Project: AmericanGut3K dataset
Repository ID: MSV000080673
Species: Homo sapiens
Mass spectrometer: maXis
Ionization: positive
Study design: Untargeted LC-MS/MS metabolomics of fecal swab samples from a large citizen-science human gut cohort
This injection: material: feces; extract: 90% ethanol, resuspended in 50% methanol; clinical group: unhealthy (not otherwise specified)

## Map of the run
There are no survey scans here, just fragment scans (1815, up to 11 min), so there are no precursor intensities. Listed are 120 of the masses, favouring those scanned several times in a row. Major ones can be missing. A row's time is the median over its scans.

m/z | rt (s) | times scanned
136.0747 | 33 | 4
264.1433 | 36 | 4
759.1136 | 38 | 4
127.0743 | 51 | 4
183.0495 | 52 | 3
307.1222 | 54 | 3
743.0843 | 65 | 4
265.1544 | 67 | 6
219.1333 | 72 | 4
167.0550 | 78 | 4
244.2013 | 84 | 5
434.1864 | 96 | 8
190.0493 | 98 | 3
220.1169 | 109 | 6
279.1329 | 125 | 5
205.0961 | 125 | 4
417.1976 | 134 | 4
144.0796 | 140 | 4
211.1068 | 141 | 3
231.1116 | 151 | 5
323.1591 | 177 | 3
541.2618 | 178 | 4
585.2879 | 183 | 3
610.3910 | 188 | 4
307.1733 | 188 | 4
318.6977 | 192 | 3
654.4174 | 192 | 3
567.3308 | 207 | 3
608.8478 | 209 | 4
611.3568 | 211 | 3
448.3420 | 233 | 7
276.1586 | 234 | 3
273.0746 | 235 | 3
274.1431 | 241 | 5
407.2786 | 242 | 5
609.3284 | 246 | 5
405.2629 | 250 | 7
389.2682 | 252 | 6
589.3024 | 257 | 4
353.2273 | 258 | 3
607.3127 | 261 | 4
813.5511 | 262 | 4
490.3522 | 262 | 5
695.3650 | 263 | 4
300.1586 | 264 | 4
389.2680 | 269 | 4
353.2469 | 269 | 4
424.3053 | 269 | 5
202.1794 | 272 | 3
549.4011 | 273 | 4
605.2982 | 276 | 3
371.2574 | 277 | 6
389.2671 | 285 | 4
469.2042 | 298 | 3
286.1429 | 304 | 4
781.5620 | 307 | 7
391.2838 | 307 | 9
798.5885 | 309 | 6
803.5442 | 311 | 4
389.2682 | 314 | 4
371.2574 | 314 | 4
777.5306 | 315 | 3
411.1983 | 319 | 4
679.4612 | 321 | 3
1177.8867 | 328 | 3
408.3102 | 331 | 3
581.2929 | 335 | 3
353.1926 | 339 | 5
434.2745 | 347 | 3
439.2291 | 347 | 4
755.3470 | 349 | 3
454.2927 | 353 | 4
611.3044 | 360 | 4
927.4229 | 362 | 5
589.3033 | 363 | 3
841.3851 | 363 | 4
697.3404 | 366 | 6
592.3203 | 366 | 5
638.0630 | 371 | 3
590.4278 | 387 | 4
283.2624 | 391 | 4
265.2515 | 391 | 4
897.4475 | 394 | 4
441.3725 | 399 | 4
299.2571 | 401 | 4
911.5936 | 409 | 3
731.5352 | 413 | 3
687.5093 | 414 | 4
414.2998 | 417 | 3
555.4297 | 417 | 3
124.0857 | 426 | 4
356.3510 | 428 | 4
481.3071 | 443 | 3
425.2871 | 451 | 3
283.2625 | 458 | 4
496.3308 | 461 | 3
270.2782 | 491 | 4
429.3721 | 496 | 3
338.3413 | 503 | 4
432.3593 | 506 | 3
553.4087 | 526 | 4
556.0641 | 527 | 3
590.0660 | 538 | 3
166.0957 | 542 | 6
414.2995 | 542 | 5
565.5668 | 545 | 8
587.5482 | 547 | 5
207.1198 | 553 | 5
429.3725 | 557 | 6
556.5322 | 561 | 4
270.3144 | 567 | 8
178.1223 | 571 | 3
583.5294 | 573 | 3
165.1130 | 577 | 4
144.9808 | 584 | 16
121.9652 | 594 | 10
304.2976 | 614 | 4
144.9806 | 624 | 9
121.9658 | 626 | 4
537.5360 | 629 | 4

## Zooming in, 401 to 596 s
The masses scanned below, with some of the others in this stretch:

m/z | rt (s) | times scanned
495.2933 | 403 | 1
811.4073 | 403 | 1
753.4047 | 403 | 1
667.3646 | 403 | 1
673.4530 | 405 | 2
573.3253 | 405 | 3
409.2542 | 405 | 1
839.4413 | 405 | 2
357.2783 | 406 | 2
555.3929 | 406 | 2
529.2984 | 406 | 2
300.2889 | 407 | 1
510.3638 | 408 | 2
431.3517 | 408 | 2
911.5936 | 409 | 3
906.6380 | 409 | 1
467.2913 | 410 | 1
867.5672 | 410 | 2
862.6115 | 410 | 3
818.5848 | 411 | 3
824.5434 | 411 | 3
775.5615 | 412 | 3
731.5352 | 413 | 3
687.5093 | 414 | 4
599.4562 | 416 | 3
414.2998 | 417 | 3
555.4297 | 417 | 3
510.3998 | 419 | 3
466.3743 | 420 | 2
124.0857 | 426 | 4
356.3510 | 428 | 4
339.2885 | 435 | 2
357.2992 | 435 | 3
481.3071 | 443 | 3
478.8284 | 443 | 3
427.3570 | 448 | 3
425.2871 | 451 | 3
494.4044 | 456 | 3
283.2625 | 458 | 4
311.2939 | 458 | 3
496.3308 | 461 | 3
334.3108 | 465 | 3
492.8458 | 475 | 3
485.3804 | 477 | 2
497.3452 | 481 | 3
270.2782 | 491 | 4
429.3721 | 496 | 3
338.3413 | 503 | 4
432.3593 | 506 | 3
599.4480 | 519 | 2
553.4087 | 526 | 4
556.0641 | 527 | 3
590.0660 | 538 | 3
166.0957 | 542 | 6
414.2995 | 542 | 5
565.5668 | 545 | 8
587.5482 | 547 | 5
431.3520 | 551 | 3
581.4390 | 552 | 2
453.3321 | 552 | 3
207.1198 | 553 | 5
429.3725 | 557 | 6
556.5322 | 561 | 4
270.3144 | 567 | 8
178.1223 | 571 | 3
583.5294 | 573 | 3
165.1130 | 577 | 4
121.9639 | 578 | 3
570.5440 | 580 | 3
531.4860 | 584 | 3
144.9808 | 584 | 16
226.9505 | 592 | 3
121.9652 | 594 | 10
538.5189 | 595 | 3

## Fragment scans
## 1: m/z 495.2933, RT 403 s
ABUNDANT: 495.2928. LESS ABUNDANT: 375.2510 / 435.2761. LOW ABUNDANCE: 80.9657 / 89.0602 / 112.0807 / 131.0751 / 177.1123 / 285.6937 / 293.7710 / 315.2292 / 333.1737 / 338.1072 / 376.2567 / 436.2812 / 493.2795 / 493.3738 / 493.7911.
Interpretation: Tentative composition C25H44NaO8+. This scan alone may not settle the call.

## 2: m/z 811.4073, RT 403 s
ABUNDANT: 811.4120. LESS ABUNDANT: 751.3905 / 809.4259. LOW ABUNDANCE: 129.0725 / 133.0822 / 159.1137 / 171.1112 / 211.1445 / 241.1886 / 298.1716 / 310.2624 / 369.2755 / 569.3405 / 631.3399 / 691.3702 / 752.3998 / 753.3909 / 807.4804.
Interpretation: Tentative composition C39H64NaO16+. This scan alone may not settle the call. Estimated probability 0.81.
Peak formulas, by exact mass: 569.3405: C32H50NaO7+; 631.3399: C33H52NaO10+; 753.3909: C37H62NaO14+; 811.4120: C39H64NaO16+ precursor

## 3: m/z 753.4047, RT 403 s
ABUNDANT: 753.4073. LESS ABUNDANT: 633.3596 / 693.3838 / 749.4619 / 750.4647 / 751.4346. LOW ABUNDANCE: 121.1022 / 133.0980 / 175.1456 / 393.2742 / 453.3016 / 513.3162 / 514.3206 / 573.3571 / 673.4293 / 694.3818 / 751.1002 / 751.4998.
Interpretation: Mass differences fit C2H4O2 to 693.3838. Low-mass fragments fit 121.1022 C9H13+.

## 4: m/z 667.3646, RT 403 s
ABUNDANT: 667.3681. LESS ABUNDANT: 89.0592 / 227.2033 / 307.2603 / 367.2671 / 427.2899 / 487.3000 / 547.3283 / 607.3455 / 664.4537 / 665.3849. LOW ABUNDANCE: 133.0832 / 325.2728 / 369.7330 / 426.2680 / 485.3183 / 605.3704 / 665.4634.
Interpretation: Mass differences fit C2H4O2 to 607.3455, C6H12O6 to 487.3000. Low-mass fragments fit 89.0592 C4H9O2+. Commonly read as 89.0592 (polyethylene glycol unit), though other structures fit.

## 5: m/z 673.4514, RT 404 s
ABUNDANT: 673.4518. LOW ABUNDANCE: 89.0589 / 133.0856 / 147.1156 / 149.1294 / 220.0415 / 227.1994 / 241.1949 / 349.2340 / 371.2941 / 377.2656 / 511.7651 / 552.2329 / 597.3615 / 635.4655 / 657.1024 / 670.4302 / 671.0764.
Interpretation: Tentative composition C36H65O11+. This scan alone may not settle the call.

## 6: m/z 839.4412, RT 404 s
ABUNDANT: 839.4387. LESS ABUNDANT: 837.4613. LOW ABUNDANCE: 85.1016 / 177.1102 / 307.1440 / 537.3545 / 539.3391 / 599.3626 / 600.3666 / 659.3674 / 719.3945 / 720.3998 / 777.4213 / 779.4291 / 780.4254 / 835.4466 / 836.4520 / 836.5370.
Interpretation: Tentative composition C41H68NaO16+. This scan alone may not settle the call. Estimated probability 0.75.
Peak formulas, by exact mass: 85.1016: C6H13+; 177.1102: C8H17O4+; 539.3391: C26H51O11+; 599.3626: C28H55O13+; 659.3674: C35H56NaO10+; 839.4387: C41H68NaO16+ precursor

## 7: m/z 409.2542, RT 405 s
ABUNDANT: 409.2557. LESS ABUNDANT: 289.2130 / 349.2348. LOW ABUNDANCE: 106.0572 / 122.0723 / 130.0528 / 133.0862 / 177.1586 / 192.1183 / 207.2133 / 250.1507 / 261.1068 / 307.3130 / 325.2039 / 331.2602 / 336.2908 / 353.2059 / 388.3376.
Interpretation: Tentative composition C21H38NaO6+. This scan alone may not settle the call. Estimated probability 0.70.
Peak formulas, by exact mass: 331.2602: C20H36NaO2+; 409.2557: C21H38NaO6+ precursor

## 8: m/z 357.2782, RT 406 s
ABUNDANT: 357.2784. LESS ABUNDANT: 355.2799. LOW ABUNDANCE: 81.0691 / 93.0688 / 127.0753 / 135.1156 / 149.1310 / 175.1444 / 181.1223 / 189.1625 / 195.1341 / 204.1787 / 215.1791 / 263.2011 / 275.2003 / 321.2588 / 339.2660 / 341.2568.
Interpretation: Tentative composition C24H37O2+. Estimated probability 0.84.
Peak formulas, by exact mass: 81.0691: C6H9+; 93.0688: C7H9+; 127.0753: C7H11O2+; 135.1156: C10H15+; 149.1310: C11H17+; 181.1223: C11H17O2+; 189.1625: C14H21+; 215.1791: C16H23+; 263.2011: C17H27O2+; 275.2003: C18H27O2+; 321.2588: C24H33+; 339.2660: C24H35O+; 357.2784: C24H37O2+ precursor

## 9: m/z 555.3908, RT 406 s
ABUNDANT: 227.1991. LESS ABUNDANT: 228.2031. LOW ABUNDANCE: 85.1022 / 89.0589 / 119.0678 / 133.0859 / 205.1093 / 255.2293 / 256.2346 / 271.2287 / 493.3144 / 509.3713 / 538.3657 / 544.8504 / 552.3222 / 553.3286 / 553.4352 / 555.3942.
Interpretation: Tentative composition C27H51N6O6+. The call may need more than this one scan. Estimated probability 0.63.

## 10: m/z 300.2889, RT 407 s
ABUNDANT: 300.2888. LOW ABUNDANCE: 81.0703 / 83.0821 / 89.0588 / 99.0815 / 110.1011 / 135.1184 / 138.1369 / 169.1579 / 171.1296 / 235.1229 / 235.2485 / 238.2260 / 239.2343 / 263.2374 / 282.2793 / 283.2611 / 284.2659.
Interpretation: Composition C18H38NO2+; not identified further. Estimated probability 1.00.
Possible structures for C18H37NO2 [M+H]+ (probability): Palmitoylethanolamide, CCCCCCCCCCCCCCCC(=O)NCCO (0.07); none of these (0.93)
Peak formulas, by exact mass: 81.0703: C6H9+; 99.0815: C6H11O+; 169.1579: C11H21O+; 239.2343: C16H31O+; 282.2793: C18H36NO+; 283.2611: C18H35O2+; 300.2888: C18H38NO2+ precursor

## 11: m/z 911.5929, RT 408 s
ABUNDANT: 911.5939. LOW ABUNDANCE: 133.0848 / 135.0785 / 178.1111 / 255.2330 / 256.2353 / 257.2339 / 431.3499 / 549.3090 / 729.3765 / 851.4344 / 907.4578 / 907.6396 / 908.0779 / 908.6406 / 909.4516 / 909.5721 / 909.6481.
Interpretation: Tentative composition C62H80NaO4+. This ion alone may not settle the call.

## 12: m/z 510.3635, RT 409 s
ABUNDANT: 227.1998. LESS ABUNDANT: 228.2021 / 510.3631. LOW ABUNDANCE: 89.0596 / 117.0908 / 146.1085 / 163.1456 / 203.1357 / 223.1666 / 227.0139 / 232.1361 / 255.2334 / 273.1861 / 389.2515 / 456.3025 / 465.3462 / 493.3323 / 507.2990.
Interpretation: Ion C25H52NO9+, likely [M+NH4]+ of C25H48O9; structure open. Estimated probability 0.75.
Possible structures for C25H48O9 [M+NH4]+ (probability): CCCCCCCCCCCC(=O)OCCOCCOCCOCCOCCOCCC(=O)O (0.47); CCCCCCCCCCCC(=O)OCCOCCOCCOCCOCCOCC(=O)OC (0.17); none of these (0.36)
Peak formulas, by exact mass: 227.1998: C14H27O2+; 510.3631: C25H52NO9+ precursor

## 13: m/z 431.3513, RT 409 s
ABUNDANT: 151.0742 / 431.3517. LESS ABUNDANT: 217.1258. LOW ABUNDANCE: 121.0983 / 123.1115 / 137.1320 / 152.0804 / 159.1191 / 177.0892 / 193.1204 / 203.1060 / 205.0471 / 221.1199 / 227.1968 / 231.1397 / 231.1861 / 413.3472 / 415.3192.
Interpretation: Composition C28H47O3+; not identified further. This scan alone may not settle the call. Estimated probability 0.90.
Peak formulas, by exact mass: 137.1320: C10H17+; 151.0742: C9H11O2+; 177.0892: C11H13O2+; 193.1204: C12H17O2+; 203.1060: C13H15O2+; 227.1968: C14H27O2+; 415.3192: C27H43O3+; 431.3517: C28H47O3+ precursor

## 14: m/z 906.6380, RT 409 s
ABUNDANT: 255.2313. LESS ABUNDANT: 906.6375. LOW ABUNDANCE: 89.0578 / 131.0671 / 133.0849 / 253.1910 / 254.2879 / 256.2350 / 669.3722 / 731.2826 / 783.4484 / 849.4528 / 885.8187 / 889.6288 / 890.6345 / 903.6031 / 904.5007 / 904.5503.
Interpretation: [M+NH4]+ of C44H88O17; probably CCCCCCCCCCCCCC(=O)OCCOCCOCCOCCOCCOCCOCCOCCOCCOCCOCCOCCOCCOCCOCCO or a near isomer. Estimated probability 0.75. Class: Fatty Acyls.
Peak formulas, by exact mass: 89.0578: C4H9O2+; 133.0849: C6H13O3+; 255.2313: C16H31O2+; 906.6375: C44H92NO17+ precursor

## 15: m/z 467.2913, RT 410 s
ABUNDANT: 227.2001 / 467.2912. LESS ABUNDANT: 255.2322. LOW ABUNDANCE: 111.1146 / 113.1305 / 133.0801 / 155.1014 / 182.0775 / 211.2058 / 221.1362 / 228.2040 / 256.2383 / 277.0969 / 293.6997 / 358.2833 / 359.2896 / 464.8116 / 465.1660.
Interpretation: Tentatively Menaquinone-4, CC(C)=CCCC(C)=CCCC(C)=CCCC(C)=CCC1=C(C)C(=O)c2ccccc2C1=O (C31H40O2, [M+Na]+). This scan alone may not settle the call. Estimated probability 0.53.
Possible structures for C31H40O2 [M+Na]+ (probability): Menaquinone-4, CC(C)=CCCC(C)=CCCC(C)=CCCC(C)=CCC1=C(C)C(=O)c2ccccc2C1=O (0.53); none of these (0.47)
Peak formulas, by exact mass: 211.2058: C14H27O+; 227.2001: C14H27O2+; 255.2322: C16H31O2+; 467.2912: C31H40NaO2+ precursor

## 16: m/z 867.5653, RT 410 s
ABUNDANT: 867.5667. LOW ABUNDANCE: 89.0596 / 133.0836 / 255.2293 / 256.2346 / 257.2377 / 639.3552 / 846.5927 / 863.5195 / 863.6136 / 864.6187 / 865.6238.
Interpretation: Tentative composition C42H84NaO16+. This ion alone may not settle the call.

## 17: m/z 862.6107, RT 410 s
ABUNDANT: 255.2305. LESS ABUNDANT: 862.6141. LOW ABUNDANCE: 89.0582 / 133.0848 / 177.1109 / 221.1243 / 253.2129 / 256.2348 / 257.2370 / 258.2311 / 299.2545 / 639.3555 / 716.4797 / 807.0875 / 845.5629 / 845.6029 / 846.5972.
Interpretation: [M+NH4]+ of C42H84O16; probably CCCCCCCCCCCCCC(=O)OCCOCCOCCOCCOCCOCCOCCOCCOCCOCCOCCOCCOCCOCCO or a near isomer. Estimated probability 0.78. Class: Fatty Acyls.
Peak formulas, by exact mass: 89.0582: C4H9O2+; 133.0848: C6H13O3+; 255.2305: C16H31O2+; 862.6141: C42H88NO16+ precursor

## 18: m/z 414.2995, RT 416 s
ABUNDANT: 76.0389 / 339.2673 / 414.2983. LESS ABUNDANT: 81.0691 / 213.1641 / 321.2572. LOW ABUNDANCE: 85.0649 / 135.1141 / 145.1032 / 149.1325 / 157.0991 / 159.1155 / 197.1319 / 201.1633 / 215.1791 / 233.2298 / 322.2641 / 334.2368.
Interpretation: Composition C26H40NO3+; not identified further. Estimated probability 1.00.
Possible structures (probability): CC(CCC(=O)NCC(=O)O)C1CCC2C3CC=C4CC(O)CCC4(C)C3CCC12C as [M+H-H2O]+ (0.17); Glycohyodeoxycholic acid, CC(CCC(=O)NCC(=O)O)C1CCC2C3CC(O)C4CC(O)CCC4(C)C3CCC12C as [M+H-2H2O]+ (0.09); Glycoursodeoxycholic acid, CC(CCC(=O)NCC(=O)O)C1CCC2C3C(O)CC4CC(O)CCC4(C)C3CCC12C as [M+H-2H2O]+ (0.06); glycodeoxycholic acid, CC(CCC(=O)NCC(=O)O)C1CCC2C3CCC4CC(O)CCC4(C)C3CC(O)C12C as [M+H-2H2O]+ (0.04); none of these (0.64)
Peak formulas, by exact mass: 76.0389: C2H6NO2+; 81.0691: C6H9+; 85.0649: C5H9O+; 149.1325: C11H17+; 157.0991: C12H13+; 159.1155: C12H15+; 197.1319: C15H17+; 201.1633: C15H21+; 213.1641: C16H21+; 215.1791: C16H23+; 321.2572: C24H33+; 334.2368: C20H32NO3+; 339.2673: C24H35O+; 414.2983: C26H40NO3+ precursor

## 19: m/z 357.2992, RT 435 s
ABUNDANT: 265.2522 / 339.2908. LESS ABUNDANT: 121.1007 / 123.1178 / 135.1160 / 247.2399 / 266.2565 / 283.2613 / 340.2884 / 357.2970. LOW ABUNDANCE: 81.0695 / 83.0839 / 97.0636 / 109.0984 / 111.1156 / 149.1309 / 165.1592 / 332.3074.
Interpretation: [M+H]+ of C21H40O4. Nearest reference: MG 18:1; the fit is partial.
Peak formulas, by exact mass: 81.0695: C6H9+; 83.0839: C6H11+; 97.0636: C6H9O+; 111.1156: C8H15+; 121.1007: C9H13+; 123.1178: C9H15+; 135.1160: C10H15+; 149.1309: C11H17+; 247.2399: C18H31+; 265.2522: C18H33O+; 283.2613: C18H35O2+; 339.2908: C21H39O3+; 357.2970: C21H41O4+ precursor

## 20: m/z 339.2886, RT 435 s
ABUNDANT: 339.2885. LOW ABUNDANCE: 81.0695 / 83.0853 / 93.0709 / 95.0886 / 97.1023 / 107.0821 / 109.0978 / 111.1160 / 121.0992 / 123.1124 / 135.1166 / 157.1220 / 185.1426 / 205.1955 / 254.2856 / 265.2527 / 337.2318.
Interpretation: Comes out with scan 19, and the two masses fit one molecule, C21H40O4, as [M+H]+ there and [M+H-H2O]+ here. The ion is then C21H39O3+.
Peak formulas, by exact mass: 81.0695: C6H9+; 83.0853: C6H11+; 93.0709: C7H9+; 97.1023: C7H13+; 111.1160: C8H15+; 121.0992: C9H13+; 135.1166: C10H15+; 157.1220: C9H17O2+; 205.1955: C15H25+; 265.2527: C18H33O+; 339.2885: C21H39O3+ precursor

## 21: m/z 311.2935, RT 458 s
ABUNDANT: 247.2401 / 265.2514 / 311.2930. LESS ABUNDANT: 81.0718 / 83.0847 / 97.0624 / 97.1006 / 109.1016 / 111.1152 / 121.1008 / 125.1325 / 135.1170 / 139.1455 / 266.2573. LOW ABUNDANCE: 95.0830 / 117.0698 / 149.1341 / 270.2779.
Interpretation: C20H38O2, [M+H]+: FA 18:1 ethyl ester or an isomer (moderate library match).
Peak formulas, by exact mass: 83.0847: C6H11+; 97.0624: C6H9O+; 97.1006: C7H13+; 109.1016: C8H13+; 111.1152: C8H15+; 121.1008: C9H13+; 125.1325: C9H17+; 135.1170: C10H15+; 139.1455: C10H19+; 247.2401: C18H31+; 265.2514: C18H33O+; 311.2930: C20H39O2+ precursor

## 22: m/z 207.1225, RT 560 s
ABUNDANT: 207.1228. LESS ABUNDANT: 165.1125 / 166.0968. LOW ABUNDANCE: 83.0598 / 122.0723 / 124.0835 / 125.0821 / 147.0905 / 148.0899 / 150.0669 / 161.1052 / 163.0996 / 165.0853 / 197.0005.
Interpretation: Composition C10H15N4O+; not identified further. Estimated probability 0.92.
Peak formulas, by exact mass: 83.0598: C4H7N2+; 125.0821: C5H9N4+; 147.0905: C9H11N2+; 150.0669: C7H8N3O+; 165.1125: C8H13N4+; 166.0968: C8H12N3O+; 207.1228: C10H15N4O+ precursor

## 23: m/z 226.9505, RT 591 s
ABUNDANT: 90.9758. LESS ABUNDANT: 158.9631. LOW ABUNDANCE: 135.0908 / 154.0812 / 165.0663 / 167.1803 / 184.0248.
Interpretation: Reads as salt cluster ion. This scan alone may not settle the call. Estimated probability 0.95.

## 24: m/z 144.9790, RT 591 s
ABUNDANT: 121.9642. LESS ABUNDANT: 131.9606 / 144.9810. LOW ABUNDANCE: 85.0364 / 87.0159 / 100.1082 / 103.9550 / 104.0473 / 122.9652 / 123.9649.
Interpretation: Reads as inorganic or metal-containing ion. Estimated probability 0.80.

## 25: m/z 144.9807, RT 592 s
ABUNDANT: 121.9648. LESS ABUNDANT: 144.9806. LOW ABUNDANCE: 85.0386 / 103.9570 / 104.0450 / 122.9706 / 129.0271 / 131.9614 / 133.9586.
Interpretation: Reads as inorganic or metal-containing ion. Estimated probability 0.80.

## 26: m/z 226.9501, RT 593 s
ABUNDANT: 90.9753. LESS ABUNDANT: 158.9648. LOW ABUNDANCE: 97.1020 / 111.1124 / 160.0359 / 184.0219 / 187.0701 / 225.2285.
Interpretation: Reads as salt cluster ion. This scan alone may not settle the call. Estimated probability 0.95.

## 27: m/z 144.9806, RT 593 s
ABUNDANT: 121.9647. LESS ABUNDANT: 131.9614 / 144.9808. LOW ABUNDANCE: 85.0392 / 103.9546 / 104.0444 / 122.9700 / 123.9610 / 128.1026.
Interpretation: Reads as inorganic or metal-containing ion. Estimated probability 0.80.

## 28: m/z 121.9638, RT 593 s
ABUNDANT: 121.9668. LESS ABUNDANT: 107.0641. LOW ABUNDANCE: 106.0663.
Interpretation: Reads as inorganic or metal-containing ion. This scan alone may not settle the call. Estimated probability 0.75.

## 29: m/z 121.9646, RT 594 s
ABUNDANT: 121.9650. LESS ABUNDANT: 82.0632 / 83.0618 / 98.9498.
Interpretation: Reads as inorganic or metal-containing ion. This scan alone may not settle the call. Estimated probability 0.75.

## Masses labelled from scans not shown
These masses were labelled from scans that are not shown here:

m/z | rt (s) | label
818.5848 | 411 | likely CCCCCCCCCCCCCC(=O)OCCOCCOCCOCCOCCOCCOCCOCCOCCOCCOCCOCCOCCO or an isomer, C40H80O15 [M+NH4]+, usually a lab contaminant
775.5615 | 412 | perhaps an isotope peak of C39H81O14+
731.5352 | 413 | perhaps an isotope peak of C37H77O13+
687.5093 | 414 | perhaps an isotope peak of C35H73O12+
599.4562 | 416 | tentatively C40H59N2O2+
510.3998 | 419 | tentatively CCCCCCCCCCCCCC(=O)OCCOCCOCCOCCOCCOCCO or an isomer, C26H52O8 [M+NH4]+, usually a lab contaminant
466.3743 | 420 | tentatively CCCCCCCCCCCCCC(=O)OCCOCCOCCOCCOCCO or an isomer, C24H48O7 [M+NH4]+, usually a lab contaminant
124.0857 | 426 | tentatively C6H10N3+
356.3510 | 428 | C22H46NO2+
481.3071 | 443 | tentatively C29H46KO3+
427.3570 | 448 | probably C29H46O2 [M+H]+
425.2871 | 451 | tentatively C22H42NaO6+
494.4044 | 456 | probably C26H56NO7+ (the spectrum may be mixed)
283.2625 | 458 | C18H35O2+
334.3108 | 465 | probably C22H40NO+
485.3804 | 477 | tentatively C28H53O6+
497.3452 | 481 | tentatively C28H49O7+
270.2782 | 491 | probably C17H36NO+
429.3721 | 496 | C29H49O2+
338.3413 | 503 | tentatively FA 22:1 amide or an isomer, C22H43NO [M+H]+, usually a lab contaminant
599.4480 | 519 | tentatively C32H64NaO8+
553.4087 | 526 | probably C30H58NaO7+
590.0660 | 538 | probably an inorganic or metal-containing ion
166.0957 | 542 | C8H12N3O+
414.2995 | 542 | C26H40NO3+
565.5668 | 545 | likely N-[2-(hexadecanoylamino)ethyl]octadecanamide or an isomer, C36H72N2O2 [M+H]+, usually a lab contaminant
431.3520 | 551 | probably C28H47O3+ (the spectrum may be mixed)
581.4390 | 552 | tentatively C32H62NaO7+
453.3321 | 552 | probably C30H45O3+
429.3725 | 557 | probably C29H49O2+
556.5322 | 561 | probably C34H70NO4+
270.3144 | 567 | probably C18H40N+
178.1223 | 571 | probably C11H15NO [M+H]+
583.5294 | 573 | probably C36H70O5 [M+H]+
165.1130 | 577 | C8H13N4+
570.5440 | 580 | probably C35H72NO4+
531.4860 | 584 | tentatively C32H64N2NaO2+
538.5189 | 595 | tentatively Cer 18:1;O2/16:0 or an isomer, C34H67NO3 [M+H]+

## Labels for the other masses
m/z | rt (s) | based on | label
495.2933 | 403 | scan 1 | tentatively C25H44NaO8+
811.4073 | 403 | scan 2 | tentatively C39H64NaO16+
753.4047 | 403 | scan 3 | not assigned
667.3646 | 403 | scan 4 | not assigned
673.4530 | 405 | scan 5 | tentatively C36H65O11+
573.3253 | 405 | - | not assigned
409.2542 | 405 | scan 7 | tentatively C21H38NaO6+
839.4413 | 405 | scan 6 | tentatively C41H68NaO16+
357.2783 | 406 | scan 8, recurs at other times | tentatively C24H37O2+ (perhaps background, or a peak's tail)
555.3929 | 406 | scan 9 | tentatively C27H51N6O6+
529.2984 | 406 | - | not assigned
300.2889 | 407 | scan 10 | C18H38NO2+
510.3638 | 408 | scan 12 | probably C25H48O9 [M+NH4]+
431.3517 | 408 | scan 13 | probably C28H47O3+
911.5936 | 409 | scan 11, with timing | tentatively C62H80NaO4+, though it may just be [M+Na]+ of the molecule that gives 906.6380 (C44H88O17), usually a lab contaminant
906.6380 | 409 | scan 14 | likely CCCCCCCCCCCCCC(=O)OCCOCCOCCOCCOCCOCCOCCOCCOCCOCCOCCOCCOCCOCCOCCO or an isomer, C44H88O17 [M+NH4]+, usually a lab contaminant
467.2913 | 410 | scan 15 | tentatively Menaquinone-4, C31H40O2 [M+Na]+
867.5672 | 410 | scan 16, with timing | probably [M+Na]+ of the molecule that gives 862.6115 (C42H84O16), usually a lab contaminant
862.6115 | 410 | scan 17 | likely CCCCCCCCCCCCCC(=O)OCCOCCOCCOCCOCCOCCOCCOCCOCCOCCOCCOCCOCCOCCO or an isomer, C42H84O16 [M+NH4]+, usually a lab contaminant
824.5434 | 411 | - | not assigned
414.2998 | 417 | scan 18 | C26H40NO3+
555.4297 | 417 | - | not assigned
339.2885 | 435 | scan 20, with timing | probably [M+H-H2O]+ of the molecule that gives 357.2992 (tentatively MG 18:1 or an isomer)
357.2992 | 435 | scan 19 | tentatively MG 18:1 or an isomer, C21H40O4 [M+H]+
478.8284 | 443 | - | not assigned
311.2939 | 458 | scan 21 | tentatively FA 18:1 ethyl ester or an isomer, C20H38O2 [M+H]+
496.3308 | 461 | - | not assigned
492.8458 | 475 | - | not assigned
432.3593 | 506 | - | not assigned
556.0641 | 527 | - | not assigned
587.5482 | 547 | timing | probably [M+Na]+ of the molecule that gives 565.5668 (likely N-[2-(hexadecanoylamino)ethyl]octadecanamide or an isomer), usually a lab contaminant
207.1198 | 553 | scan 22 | C10H15N4O+
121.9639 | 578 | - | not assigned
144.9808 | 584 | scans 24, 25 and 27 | probably an inorganic or metal-containing ion
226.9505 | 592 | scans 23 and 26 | probably a salt cluster ion
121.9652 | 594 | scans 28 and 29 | probably an inorganic or metal-containing ion

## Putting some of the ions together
- At 410 s, 2 masses probably come from one molecule, likely CCCCCCCCCCCCCC(=O)OCCOCCOCCOCCOCCOCCOCCOCCOCCOCCOCCOCCOCCOCCO or an isomer (C42H84O16), usually a lab contaminant: 862.6115 [M+NH4]+ and 867.5672 [M+Na]+.
- At 435 s, 2 masses probably come from one molecule, tentatively MG 18:1 or an isomer (C21H40O4): 357.2992 [M+H]+ and 339.2885 [M+H-H2O]+.
- At 545 s, 2 masses probably come from one molecule, likely N-[2-(hexadecanoylamino)ethyl]octadecanamide or an isomer (C36H72N2O2), usually a lab contaminant: 565.5668 [M+H]+ and 587.5482 [M+Na]+.